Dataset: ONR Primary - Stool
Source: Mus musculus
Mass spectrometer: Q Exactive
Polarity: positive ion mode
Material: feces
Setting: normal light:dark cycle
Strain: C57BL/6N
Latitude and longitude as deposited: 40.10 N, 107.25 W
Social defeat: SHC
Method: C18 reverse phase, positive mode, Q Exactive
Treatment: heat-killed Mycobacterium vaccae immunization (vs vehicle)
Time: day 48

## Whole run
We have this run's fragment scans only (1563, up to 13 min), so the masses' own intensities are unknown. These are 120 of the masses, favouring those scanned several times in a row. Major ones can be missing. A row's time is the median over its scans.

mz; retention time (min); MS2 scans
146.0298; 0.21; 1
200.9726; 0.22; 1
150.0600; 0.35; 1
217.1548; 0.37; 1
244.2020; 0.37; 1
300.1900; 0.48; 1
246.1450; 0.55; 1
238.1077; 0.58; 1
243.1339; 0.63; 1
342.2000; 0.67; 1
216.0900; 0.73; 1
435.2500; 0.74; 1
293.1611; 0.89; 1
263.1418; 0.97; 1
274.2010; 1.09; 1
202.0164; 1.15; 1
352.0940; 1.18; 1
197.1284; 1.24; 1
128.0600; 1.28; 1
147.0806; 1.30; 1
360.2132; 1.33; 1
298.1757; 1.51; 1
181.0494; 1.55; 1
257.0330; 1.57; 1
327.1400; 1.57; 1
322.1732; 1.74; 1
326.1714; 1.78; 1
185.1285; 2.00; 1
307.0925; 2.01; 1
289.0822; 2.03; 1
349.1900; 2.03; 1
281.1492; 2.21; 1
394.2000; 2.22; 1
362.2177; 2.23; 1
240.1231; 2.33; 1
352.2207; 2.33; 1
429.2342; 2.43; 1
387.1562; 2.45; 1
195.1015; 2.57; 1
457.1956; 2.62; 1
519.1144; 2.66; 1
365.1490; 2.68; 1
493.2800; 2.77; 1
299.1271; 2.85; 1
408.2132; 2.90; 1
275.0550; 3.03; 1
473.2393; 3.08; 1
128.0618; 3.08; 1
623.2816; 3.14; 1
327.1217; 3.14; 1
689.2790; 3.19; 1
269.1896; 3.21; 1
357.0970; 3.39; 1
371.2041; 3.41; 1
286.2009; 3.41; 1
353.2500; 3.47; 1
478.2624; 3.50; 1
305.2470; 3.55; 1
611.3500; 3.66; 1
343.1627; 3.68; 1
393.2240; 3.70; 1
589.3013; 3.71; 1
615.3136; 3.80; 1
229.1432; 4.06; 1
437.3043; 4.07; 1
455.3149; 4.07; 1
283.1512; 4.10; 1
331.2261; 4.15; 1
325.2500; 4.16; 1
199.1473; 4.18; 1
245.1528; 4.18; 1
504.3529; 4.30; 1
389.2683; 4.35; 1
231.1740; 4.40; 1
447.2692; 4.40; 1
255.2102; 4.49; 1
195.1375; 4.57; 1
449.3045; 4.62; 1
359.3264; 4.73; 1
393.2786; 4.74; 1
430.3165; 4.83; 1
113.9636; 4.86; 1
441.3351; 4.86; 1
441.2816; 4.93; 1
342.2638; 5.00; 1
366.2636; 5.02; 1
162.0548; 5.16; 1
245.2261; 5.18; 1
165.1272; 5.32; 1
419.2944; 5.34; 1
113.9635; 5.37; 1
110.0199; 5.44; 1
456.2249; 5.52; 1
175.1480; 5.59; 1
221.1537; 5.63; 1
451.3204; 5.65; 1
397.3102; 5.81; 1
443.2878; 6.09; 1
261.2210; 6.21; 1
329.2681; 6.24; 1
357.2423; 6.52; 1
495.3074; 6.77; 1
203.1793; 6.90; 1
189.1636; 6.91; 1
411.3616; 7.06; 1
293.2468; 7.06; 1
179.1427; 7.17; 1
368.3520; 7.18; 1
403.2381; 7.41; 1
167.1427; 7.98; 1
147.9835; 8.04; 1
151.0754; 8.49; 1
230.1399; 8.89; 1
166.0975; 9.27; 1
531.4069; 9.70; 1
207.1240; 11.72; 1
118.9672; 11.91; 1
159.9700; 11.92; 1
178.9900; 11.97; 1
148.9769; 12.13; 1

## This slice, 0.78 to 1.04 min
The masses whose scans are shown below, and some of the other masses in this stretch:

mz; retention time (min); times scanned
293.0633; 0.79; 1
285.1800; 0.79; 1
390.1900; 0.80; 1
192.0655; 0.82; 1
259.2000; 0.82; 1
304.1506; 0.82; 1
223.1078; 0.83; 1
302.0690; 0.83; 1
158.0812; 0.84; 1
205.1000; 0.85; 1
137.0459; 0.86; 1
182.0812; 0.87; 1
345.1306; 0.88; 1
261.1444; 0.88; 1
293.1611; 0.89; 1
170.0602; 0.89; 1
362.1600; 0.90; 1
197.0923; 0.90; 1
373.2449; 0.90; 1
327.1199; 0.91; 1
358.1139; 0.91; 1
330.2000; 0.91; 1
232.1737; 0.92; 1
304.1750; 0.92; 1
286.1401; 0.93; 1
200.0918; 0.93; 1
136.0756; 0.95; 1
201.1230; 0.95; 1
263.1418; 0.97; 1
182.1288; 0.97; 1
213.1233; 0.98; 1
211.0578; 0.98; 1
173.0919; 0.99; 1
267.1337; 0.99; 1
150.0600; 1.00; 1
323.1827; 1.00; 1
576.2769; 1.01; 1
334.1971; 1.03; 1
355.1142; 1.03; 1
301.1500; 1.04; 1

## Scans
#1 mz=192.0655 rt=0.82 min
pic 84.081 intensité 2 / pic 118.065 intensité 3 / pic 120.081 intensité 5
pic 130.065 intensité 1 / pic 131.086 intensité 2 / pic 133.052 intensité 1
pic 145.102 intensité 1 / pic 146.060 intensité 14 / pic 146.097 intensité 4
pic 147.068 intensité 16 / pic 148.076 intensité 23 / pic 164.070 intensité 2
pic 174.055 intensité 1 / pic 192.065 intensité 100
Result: C10H10NO3+; most likely C10H9NO3 as [M+H]+. No structure assigned. (p = 0.96).
Peak assignments:
- 118.065 C8H8N+
- 120.081 C8H10N+
- 130.065 C9H8N+
- 146.060 C9H8NO+
- 147.068 C9H9NO+•
- 148.076 C9H10NO+
- 164.070 C9H10NO2+
- 174.055 C10H8NO2+
- 192.065 C10H10NO3+ precursor

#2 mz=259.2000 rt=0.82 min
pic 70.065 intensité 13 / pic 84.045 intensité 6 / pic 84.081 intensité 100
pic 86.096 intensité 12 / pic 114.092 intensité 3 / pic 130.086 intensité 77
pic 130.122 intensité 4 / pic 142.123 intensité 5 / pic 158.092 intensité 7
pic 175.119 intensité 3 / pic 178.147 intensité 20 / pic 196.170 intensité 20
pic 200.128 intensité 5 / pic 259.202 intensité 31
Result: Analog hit: Lys-C8:0 | CCCCCCCC(=O)NC(CCCCN)C(=O)O | [M+H]+ | delta -14.0157 | -CH2. So [M+H]+ of C13H26N2O3. The scaffold is a hypothesis.
Peak assignments:
- 70.065 C4H8N+
- 84.045 C4H6NO+
- 84.081 C5H10N+
- 86.096 C5H12N+
- 130.086 C6H12NO2+
- 130.122 C7H16NO+
- 196.170 C12H22NO+
- 259.202 C13H27N2O3+ precursor

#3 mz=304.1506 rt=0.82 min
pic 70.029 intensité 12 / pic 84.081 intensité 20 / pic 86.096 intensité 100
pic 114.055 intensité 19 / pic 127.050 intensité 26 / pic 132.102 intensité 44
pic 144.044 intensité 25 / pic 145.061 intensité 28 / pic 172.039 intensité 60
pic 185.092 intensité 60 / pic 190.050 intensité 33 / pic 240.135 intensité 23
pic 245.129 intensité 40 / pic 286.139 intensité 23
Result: C12H22N3O6+; most likely C12H21N3O6 as [M+H]+. No structure assigned. (p = 0.99).
Possible structures for C12H21N3O6 [M+H]+ (probability):
- Asp-Gly-Leu, CC(C)CC(NC(=O)CNC(=O)C(N)CC(=O)O)C(=O)O: 0.09
- Asp-Gly-Ile, CCC(C)C(NC(=O)CNC(=O)C(N)CC(=O)O)C(=O)O: 0.08
- Gly-Asp-Leu, CC(C)CC(NC(=O)C(CC(=O)O)NC(=O)CN)C(=O)O: 0.03
- something else: 0.80
Peak assignments:
- 70.029 C3H4NO+
- 84.081 C5H10N+
- 86.096 C5H12N+
- 114.055 C5H8NO2+
- 127.050 C5H7N2O2+
- 132.102 C6H14NO2+
- 144.044 C9H6NO+
- 145.061 C5H9N2O3+
- 172.039 C10H6NO2+
- 185.092 C8H13N2O3+
- 190.050 C10H8NO3+
- 240.135 C11H18N3O3+
- 286.139 C12H20N3O5+

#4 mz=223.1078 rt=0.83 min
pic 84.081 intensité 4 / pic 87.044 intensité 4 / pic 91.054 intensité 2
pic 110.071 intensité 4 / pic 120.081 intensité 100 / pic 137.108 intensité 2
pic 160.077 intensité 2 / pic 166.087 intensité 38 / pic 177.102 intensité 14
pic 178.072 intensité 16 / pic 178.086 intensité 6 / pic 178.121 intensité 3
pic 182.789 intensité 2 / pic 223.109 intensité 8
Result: [M+H]+ of C11H14N2O3: Glycyl-phenylalanine, NCC(=O)NC(Cc1ccccc1)C(=O)O, or an isomer much like it. (p = 0.91).
Peak assignments:
- 120.081 C8H10N+
- 166.087 C9H12NO2+
- 177.102 C10H13N2O+
- 178.086 C10H12NO2+
- 223.109 C11H15N2O3+ precursor

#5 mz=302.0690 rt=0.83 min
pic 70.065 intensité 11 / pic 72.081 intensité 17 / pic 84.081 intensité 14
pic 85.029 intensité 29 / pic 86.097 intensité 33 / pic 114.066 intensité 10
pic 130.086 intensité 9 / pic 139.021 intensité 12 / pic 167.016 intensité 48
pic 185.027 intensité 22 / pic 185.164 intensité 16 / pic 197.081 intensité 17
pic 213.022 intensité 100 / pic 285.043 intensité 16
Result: Composition C12H16NO6S+; not identified further. This scan alone may not settle the call. (p = 0.95).
Possible structures for C12H15NO6S [M+H]+ (probability):
- NC(CSc1cc(CCC(=O)O)cc(O)c1O)C(=O)O (in silico): 0.11
- something else: 0.89
Peak assignments:
- 70.065 C4H8N+
- 72.081 C4H10N+
- 84.081 C5H10N+
- 85.029 C4H5O2+
- 86.097 C5H12N+
- 130.086 C6H12NO2+
- 139.021 C7H7OS+
- 167.016 C8H7O2S+
- 185.027 C8H9O3S+
- 197.081 C10H13O4+
- 213.022 C9H9O4S+
- 285.043 C12H13O6S+

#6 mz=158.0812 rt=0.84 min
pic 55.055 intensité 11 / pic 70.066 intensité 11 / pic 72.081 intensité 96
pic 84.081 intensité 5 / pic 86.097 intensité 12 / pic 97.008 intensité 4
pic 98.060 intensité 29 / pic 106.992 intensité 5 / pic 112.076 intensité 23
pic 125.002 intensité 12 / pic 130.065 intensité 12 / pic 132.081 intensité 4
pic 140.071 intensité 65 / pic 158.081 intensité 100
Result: Composition C7H12NO3+; not identified further. (p = 0.98).
Peak assignments:
- 55.055 C4H7+
- 70.066 C4H8N+
- 72.081 C4H10N+
- 84.081 C5H10N+
- 86.097 C5H12N+
- 98.060 C5H8NO+
- 112.076 C6H10NO+
- 140.071 C7H10NO2+
- 158.081 C7H12NO3+ precursor

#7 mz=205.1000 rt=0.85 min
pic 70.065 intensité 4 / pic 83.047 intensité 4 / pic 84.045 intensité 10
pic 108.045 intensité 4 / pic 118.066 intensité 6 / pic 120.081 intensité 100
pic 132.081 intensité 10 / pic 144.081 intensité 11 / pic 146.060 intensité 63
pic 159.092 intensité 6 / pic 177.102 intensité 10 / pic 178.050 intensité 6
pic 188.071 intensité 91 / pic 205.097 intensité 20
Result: Small ions: 84.045 C4H6NO+.

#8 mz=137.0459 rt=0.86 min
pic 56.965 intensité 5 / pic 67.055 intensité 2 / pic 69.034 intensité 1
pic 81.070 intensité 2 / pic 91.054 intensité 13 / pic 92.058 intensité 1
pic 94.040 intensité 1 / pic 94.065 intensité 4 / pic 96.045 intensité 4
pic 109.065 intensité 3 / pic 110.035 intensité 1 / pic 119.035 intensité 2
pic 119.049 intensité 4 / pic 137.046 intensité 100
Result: Ion formula probably C5H5N4O+.

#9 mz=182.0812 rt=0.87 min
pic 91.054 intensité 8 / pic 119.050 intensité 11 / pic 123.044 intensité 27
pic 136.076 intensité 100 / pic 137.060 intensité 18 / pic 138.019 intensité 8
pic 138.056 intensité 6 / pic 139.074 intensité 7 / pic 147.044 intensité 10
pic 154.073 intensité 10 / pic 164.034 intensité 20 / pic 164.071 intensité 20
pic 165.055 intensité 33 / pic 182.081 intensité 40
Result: Formula C9H11NO3, ion [M+H]+. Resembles Tyrosine (NC(Cc1ccc(O)cc1)C(=O)O) but not peak for peak; possibly an isomer.
Peak assignments:
- 91.054 C7H7+
- 119.050 C8H7O+
- 123.044 C7H7O2+
- 136.076 C8H10NO+
- 147.044 C9H7O2+
- 165.055 C9H9O3+
- 182.081 C9H12NO3+ precursor

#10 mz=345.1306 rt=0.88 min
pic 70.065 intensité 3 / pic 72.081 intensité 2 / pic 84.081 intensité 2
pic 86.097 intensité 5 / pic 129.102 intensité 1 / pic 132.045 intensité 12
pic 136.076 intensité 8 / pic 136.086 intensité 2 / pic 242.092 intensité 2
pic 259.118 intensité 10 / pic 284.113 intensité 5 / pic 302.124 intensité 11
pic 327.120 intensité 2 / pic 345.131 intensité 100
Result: Ion formula probably C14H21N2O8+. This spectrum alone may not be enough to confirm it. (p = 0.60).
Possible structures for C14H17NO8 [M+NH4]+ (probability):
- Acetaminophen glucuronide, CC(=O)Nc1ccc(OC2OC(C(=O)O)C(O)C(O)C2O)cc1: 0.53
- something else: 0.47
Peak assignments:
- 70.065 C4H8N+
- 72.081 C4H10N+
- 84.081 C5H10N+
- 86.097 C5H12N+
- 129.102 C6H13N2O+
- 132.045 C8H6NO+
- 136.076 C8H10NO+
- 259.118 C12H19O6+
- 284.113 C13H18NO6+
- 302.124 C13H20NO7+
- 327.120 C14H19N2O7+
- 345.131 C14H21N2O8+ precursor

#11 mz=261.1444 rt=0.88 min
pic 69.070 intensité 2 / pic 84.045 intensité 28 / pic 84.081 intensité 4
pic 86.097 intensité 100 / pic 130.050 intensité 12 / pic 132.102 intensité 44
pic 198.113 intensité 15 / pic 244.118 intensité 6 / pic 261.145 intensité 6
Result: [M+H]+, C11H20N2O5, CC(C)CC(N=C(O)CCC(N)C(=O)O)C(=O)O, gamma-Glutamylleucine [level 2] No standard was run, so an isomer is possible.
Peak assignments:
- 84.045 C4H6NO+
- 86.097 C5H12N+
- 130.050 C5H8NO3+
- 132.102 C6H14NO2+
- 198.113 C10H16NO3+
- 244.118 C11H18NO5+
- 261.145 C11H21N2O5+ precursor

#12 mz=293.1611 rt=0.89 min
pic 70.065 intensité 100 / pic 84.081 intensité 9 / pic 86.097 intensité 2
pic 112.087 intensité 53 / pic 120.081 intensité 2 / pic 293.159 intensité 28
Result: Ion formula probably C14H21N4O3+. (p = 0.58).
Peak assignments:
- 70.065 C4H8N+
- 84.081 C5H10N+
- 112.087 C5H10N3+
- 293.159 C14H21N4O3+ precursor

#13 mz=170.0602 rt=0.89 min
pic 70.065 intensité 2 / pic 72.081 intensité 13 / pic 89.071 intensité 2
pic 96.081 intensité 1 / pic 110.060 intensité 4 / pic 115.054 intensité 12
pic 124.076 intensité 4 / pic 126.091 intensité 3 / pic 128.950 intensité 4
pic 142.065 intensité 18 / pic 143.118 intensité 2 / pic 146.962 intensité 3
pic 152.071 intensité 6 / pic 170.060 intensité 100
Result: Composition C11H8NO+; not identified further. Possibly formed in the source.

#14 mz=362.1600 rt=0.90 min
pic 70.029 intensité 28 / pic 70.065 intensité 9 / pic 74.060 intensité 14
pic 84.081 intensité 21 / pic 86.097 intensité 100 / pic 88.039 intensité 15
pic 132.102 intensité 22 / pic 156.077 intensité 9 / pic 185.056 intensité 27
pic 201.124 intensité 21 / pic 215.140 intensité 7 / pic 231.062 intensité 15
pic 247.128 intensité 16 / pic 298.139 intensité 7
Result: Small ions: 156.077 C6H10N3O2+, 132.102 C6H14NO2+, 88.039 C3H6NO2+, 86.097 C5H12N+, 84.081 C5H10N+, 74.060 C3H8NO+, 70.065 C4H8N+, 70.029 C3H4NO+. Possible markers: 86.097 (leucine or isoleucine immonium), 84.081 (lysine or pipecolate immonium).

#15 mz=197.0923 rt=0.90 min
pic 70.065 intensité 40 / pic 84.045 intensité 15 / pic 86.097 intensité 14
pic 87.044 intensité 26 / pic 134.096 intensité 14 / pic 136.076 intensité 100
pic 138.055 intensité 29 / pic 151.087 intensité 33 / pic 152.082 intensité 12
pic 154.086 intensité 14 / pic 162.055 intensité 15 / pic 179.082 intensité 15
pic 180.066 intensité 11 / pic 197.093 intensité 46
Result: Composition C9H13N2O3+; not identified further. (p = 1.00).
Peak assignments:
- 70.065 C4H8N+
- 84.045 C4H6NO+
- 87.044 C4H7O2+
- 136.076 C8H10NO+
- 138.055 C7H8NO2+
- 151.087 C8H11N2O+
- 154.086 C8H12NO2+
- 162.055 C9H8NO2+
- 179.082 C9H11N2O2+
- 180.066 C9H10NO3+
- 197.093 C9H13N2O3+ precursor

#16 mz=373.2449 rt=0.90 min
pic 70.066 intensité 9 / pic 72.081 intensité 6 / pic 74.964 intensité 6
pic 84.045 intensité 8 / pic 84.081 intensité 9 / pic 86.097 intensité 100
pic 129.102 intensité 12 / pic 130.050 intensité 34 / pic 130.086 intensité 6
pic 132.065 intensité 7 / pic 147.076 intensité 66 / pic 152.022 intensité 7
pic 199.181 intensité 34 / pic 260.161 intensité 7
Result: Tentatively Ile-Ile-Gln, CCC(C)C(N)C(=O)NC(C(=O)NC(CCC(N)=O)C(=O)O)C(C)CC or a related isomer (C17H32N4O5, [M+H]+). (p = 0.52).
Possible structures for C17H32N4O5 [M+H]+ (probability):
- Ile-Ile-Gln, CCC(C)C(N)C(=O)NC(C(=O)NC(CCC(N)=O)C(=O)O)C(C)CC: 0.12
- Ile-Leu-Gln, CCC(C)C(N)C(=O)NC(CC(C)C)C(=O)NC(CCC(N)=O)C(=O)O: 0.04
- Leu-Leu-Gln, CC(C)CC(N)C(=O)NC(CC(C)C)C(=O)NC(CCC(N)=O)C(=O)O: 0.03
- something else: 0.81
Peak assignments:
- 70.066 C4H8N+
- 72.081 C4H10N+
- 84.045 C4H6NO+
- 84.081 C5H10N+
- 86.097 C5H12N+
- 129.102 C6H13N2O+
- 130.050 C5H8NO3+
- 130.086 C6H12NO2+
- 132.065 C5H10NO3+
- 147.076 C5H11N2O3+
- 199.181 C11H23N2O+
- 260.161 C11H22N3O4+

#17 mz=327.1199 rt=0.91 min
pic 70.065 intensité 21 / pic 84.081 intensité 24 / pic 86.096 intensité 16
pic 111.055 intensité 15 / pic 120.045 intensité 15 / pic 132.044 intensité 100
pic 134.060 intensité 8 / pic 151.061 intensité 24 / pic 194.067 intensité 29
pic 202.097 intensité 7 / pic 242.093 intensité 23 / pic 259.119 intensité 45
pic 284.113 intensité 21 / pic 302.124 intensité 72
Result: Precursor loses HNCO to 284.113. Small ions: 151.061 C6H7N4O+, 111.055 C5H7N2O+, 86.096 C5H12N+, 84.081 C5H10N+, 70.065 C4H8N+. Possible markers: 86.096 (leucine or isoleucine immonium), 84.081 (lysine or pipecolate immonium), 70.065 (proline immonium).

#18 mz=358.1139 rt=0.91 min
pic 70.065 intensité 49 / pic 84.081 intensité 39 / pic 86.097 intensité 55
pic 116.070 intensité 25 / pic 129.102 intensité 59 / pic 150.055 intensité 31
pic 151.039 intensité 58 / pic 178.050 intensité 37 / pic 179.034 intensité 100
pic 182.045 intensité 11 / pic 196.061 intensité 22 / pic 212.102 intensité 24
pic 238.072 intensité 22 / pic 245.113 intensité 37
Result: Composition C15H20NO9+; not identified further. (p = 1.00). Likely class: Carboxylic acids and derivatives.
Peak assignments:
- 70.065 C4H8N+
- 84.081 C5H10N+
- 86.097 C5H12N+
- 116.070 C5H10NO2+
- 150.055 C8H8NO2+
- 151.039 C8H7O3+
- 178.050 C9H8NO3+
- 179.034 C9H7O4+
- 182.045 C8H8NO4+
- 196.061 C9H10NO4+
- 238.072 C11H12NO5+

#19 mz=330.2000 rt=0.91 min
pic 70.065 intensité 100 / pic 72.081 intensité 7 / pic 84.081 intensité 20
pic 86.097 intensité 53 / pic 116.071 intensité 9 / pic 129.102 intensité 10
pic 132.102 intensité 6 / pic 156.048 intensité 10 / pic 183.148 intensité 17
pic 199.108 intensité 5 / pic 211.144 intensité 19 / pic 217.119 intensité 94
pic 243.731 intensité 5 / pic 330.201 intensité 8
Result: Tentatively Ile-Pro-Thr, CCC(C)C(N)C(=O)N1CCCC1C(=O)NC(C(=O)O)C(C)O or a related isomer (C15H27N3O5, [M+H]+). (p = 0.60). Likely class: Carboxylic acids and derivatives.
Peak assignments:
- 70.065 C4H8N+
- 72.081 C4H10N+
- 84.081 C5H10N+
- 86.097 C5H12N+
- 116.071 C5H10NO2+
- 129.102 C6H13N2O+
- 132.102 C6H14NO2+
- 183.148 C10H19N2O+
- 199.108 C9H15N2O3+
- 211.144 C11H19N2O2+
- 217.119 C9H17N2O4+
- 330.201 C15H28N3O5+ precursor

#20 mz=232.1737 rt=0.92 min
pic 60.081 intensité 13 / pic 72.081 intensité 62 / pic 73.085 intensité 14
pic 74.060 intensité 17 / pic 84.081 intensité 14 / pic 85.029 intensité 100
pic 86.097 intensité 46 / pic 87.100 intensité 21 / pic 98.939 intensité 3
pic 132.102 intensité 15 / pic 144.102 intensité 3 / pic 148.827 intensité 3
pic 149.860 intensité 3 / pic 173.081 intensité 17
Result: Tentatively H-Ile-Val-OH, CCC(C)C(N)C(=O)NC(C(=O)O)C(C)C or a related isomer (C11H22N2O3, [M+H]+). (p = 0.55) Likely class: Carboxylic acids and derivatives. What was isolated is the M+1 isotope of that ion.

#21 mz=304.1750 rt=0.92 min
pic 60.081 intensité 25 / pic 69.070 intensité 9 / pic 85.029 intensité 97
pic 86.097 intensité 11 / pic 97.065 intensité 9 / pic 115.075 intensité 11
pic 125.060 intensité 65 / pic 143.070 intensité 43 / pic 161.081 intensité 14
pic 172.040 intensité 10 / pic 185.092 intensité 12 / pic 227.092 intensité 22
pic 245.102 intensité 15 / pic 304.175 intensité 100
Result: Level 3: CAR 7:1;O2 | C14H25NO6 | [M+H]+.
Peak assignments:
- 60.081 C3H10N+
- 69.070 C5H9+
- 85.029 C4H5O2+
- 86.097 C5H12N+
- 97.065 C6H9O+
- 115.075 C6H11O2+
- 125.060 C7H9O2+
- 143.070 C7H11O3+
- 161.081 C7H13O4+
- 227.092 C11H15O5+
- 245.102 C11H17O6+
- 304.175 C14H26NO6+ precursor

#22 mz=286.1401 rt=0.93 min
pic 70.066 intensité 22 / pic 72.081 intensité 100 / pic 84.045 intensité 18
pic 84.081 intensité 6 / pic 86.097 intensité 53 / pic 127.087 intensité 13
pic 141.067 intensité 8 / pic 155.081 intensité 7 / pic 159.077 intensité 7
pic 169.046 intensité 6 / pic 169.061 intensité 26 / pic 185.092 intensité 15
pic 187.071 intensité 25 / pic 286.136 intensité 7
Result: Ion formula probably C15H21NNaO3+. Another ion of the same compound would help confirm this. (p = 0.86).
Peak assignments:
- 70.066 C4H8N+
- 72.081 C4H10N+
- 84.045 C4H6NO+
- 84.081 C5H10N+
- 86.097 C5H12N+

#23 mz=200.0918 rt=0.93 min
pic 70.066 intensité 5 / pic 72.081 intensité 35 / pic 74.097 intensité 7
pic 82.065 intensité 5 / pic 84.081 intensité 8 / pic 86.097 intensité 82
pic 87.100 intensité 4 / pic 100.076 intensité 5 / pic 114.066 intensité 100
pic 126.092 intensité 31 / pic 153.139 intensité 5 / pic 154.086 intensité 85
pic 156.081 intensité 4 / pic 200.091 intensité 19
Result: Composition C9H14NO4+; not identified further. (p = 0.99).
Peak assignments:
- 70.066 C4H8N+
- 72.081 C4H10N+
- 82.065 C5H8N+
- 84.081 C5H10N+
- 86.097 C5H12N+
- 100.076 C5H10NO+
- 126.092 C7H12NO+
- 154.086 C8H12NO2+
- 200.091 C9H14NO4+ precursor

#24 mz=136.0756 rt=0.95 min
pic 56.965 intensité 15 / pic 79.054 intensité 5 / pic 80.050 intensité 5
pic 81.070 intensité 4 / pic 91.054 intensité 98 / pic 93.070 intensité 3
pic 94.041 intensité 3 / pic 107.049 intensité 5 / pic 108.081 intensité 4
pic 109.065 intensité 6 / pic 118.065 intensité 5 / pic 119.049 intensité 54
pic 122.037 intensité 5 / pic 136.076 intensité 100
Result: Composition C8H10NO+; not identified further. (p = 1.00).
Peak assignments:
- 79.054 C6H7+
- 80.050 C5H6N+
- 81.070 C6H9+
- 91.054 C7H7+
- 107.049 C7H7O+
- 108.081 C7H10N+
- 109.065 C7H9O+
- 118.065 C8H8N+
- 119.049 C8H7O+
- 136.076 C8H10NO+ precursor

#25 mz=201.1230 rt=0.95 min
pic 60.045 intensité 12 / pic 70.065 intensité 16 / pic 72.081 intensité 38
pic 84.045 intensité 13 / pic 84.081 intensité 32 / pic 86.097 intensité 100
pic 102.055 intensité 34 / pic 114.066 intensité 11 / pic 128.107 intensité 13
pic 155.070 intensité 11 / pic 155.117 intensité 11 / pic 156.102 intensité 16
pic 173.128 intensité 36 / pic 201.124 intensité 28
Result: Composition C9H17N2O3+; not identified further. (p = 1.00).
Peak assignments:
- 60.045 C2H6NO+
- 70.065 C4H8N+
- 72.081 C4H10N+
- 84.045 C4H6NO+
- 84.081 C5H10N+
- 86.097 C5H12N+
- 102.055 C4H8NO2+
- 128.107 C7H14NO+
- 155.070 C8H11O3+
- 155.117 C8H15N2O+
- 156.102 C8H14NO2+
- 173.128 C8H17N2O2+
- 201.124 C9H17N2O3+ precursor

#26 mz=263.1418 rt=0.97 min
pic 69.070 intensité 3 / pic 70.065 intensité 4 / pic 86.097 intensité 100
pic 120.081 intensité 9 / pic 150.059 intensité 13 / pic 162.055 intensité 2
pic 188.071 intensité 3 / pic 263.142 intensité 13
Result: C11H23N2O3S+; most likely C11H22N2O3S as [M+H]+. No structure assigned. (p = 0.92).
Possible structures for C11H22N2O3S [M+H]+ (probability):
- Leu-met, CSCCC(NC(=O)C(N)CC(C)C)C(=O)O: 0.17
- H-Ile-Met-OH, CCC(C)C(N)C(=O)NC(CCSC)C(=O)O: 0.07
- something else: 0.76
Peak assignments:
- 70.065 C4H8N+
- 86.097 C5H12N+
- 120.081 C8H10N+
- 150.059 C5H12NO2S+
- 263.142 C11H23N2O3S+ precursor

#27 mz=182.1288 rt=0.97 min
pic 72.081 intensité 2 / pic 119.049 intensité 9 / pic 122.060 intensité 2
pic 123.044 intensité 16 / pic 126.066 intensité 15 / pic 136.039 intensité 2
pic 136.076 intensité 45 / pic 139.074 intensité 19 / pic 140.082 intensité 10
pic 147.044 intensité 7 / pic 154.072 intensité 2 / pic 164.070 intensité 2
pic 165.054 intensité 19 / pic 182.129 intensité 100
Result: Ion formula probably C9H16N3O+. (p = 0.79).
Peak assignments:
- 72.081 C4H10N+
- 122.060 C7H8NO+
- 126.066 C5H8N3O+
- 136.076 C8H10NO+
- 139.074 C6H9N3O+•
- 140.082 C6H10N3O+
- 182.129 C9H16N3O+ precursor

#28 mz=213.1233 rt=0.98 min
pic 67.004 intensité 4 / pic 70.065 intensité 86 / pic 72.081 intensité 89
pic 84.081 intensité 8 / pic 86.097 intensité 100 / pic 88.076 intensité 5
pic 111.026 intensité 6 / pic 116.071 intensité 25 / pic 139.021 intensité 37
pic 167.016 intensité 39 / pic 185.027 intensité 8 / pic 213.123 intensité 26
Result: C10H17N2O3+; most likely C10H16N2O3 as [M+H]+. No structure assigned. (p = 0.73).
Possible structures for C10H16N2O3 [M+H]+ (probability):
- Pro-Pro, O=C(O)C1CCCN1C(=O)C1CCCN1: 0.48
- something else: 0.52
Peak assignments:
- 70.065 C4H8N+
- 72.081 C4H10N+
- 84.081 C5H10N+
- 86.097 C5H12N+
- 88.076 C4H10NO+
- 116.071 C5H10NO2+
- 213.123 C10H17N2O3+ precursor

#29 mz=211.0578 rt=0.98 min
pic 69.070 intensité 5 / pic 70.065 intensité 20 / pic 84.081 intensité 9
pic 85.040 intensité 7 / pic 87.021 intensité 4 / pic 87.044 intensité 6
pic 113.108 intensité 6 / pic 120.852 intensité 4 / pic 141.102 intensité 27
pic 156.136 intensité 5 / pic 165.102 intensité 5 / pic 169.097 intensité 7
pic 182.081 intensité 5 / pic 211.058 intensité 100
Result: Small ions: 87.044 C4H7O2+, 85.040 C3H5N2O+, 69.070 C5H9+.

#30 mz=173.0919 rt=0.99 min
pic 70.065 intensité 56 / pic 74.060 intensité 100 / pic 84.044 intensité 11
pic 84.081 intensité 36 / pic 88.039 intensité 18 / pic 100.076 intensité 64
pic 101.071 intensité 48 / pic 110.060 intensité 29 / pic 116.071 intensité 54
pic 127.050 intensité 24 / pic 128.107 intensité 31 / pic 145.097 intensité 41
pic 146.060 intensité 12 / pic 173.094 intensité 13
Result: Composition C7H13N2O3+; not identified further. (p = 1.00).
Peak assignments:
- 70.065 C4H8N+
- 74.060 C3H8NO+
- 84.044 C4H6NO+
- 84.081 C5H10N+
- 88.039 C3H6NO2+
- 100.076 C5H10NO+
- 101.071 C4H9N2O+
- 110.060 C6H8NO+
- 116.071 C5H10NO2+
- 127.050 C5H7N2O2+
- 145.097 C6H13N2O2+
- 173.094 C7H13N2O3+ precursor

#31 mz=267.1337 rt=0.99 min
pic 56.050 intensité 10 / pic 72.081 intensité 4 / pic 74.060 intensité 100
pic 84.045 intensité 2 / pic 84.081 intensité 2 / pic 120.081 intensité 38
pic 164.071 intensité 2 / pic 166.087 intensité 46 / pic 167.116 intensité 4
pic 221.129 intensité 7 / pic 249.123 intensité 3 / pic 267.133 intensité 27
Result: Level 2: H-Thr-Phe-OH | C13H18N2O4 | [M+H]+ | CC(O)C(N)C(=O)NC(Cc1ccccc1)C(=O)O.
Peak assignments:
- 56.050 C3H6N+
- 72.081 C4H10N+
- 74.060 C3H8NO+
- 84.045 C4H6NO+
- 84.081 C5H10N+
- 120.081 C8H10N+ phenylalanine immonium
- 166.087 C9H12NO2+ (*NC(Cc1ccccc1)C(=O)O)
- 221.129 C12H17N2O2+
- 249.123 C13H17N2O3+
- 267.133 C13H19N2O4+ precursor

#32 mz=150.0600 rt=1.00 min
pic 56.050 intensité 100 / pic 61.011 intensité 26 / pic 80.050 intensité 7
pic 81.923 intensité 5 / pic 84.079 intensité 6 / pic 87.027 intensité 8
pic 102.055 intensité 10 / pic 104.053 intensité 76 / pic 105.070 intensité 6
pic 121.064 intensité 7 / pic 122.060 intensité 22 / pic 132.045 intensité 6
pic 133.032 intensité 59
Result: Small ions: 102.055 C4H8NO2+, 56.050 C3H6N+.

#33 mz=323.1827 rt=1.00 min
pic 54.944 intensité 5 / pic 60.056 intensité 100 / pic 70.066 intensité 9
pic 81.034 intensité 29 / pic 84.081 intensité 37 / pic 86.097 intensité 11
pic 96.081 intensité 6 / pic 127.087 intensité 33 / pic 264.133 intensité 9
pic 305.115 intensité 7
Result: Small ions: 127.087 C6H11N2O+, 96.081 C6H10N+, 86.097 C5H12N+, 84.081 C5H10N+, 81.034 C5H5O+, 70.066 C4H8N+. Possible markers: 84.081 (lysine or pipecolate immonium). Ranked ion formulas (unconfirmed): C14H23N6O3+ 0.16.

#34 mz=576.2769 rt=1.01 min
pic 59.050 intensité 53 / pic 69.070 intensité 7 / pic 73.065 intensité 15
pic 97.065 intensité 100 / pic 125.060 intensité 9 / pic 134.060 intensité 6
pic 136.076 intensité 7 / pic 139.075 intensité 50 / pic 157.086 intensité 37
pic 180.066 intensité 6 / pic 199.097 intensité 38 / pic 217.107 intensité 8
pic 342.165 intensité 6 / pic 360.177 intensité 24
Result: Small ions: 136.076 C8H10NO+, 97.065 C6H9O+, 73.065 C4H9O+, 69.070 C5H9+, 59.050 C3H7O+. Ranked ion formulas (unconfirmed): C25H42N3O12+ 0.12.

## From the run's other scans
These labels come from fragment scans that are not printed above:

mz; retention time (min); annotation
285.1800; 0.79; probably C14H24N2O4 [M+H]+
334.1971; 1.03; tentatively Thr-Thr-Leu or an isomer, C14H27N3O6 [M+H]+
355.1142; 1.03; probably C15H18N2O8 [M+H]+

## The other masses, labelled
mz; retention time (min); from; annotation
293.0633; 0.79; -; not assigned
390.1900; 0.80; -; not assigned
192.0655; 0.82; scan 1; probably C10H9NO3 [M+H]+
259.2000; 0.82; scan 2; probably C13H26N2O3 [M+H]+
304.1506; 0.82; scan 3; probably C12H21N3O6 [M+H]+
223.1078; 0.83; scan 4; Glycyl-phenylalanine or an isomer, C11H14N2O3 [M+H]+
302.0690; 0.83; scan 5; probably C12H16NO6S+
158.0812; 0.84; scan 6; C7H12NO3+
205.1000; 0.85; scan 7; not assigned
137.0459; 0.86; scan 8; tentatively C5H5N4O+
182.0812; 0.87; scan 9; tentatively Tyrosine or an isomer, C9H11NO3 [M+H]+
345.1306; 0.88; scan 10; tentatively C14H21N2O8+
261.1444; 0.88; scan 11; putatively gamma-Glutamylleucine or an isomer, C11H20N2O5 [M+H]+
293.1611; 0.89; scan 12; tentatively C14H21N4O3+
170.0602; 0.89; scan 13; probably C11H8NO+
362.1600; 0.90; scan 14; not assigned
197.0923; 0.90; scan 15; C9H13N2O3+
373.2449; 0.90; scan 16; tentatively Ile-Ile-Gln or an isomer, C17H32N4O5 [M+H]+
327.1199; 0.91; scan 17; not assigned
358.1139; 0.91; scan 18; C15H20NO9+
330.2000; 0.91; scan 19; tentatively Ile-Pro-Thr or an isomer, C15H27N3O5 [M+H]+
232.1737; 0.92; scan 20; perhaps an isotope peak of C11H23N2O3+
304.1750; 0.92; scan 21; CAR 7:1;O2, C14H25NO6 [M+H]+
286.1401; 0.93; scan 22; tentatively C15H21NNaO3+
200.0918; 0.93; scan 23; C9H14NO4+
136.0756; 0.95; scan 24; C8H10NO+
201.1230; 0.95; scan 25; C9H17N2O3+
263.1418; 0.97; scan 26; probably C11H22N2O3S [M+H]+
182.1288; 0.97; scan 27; tentatively C9H16N3O+
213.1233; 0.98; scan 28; probably C10H16N2O3 [M+H]+
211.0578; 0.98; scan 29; not assigned
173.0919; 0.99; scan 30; C7H13N2O3+
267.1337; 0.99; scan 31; putatively H-Thr-Phe-OH, C13H18N2O4 [M+H]+
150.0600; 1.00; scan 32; not assigned
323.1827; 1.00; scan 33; not assigned
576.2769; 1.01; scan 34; not assigned
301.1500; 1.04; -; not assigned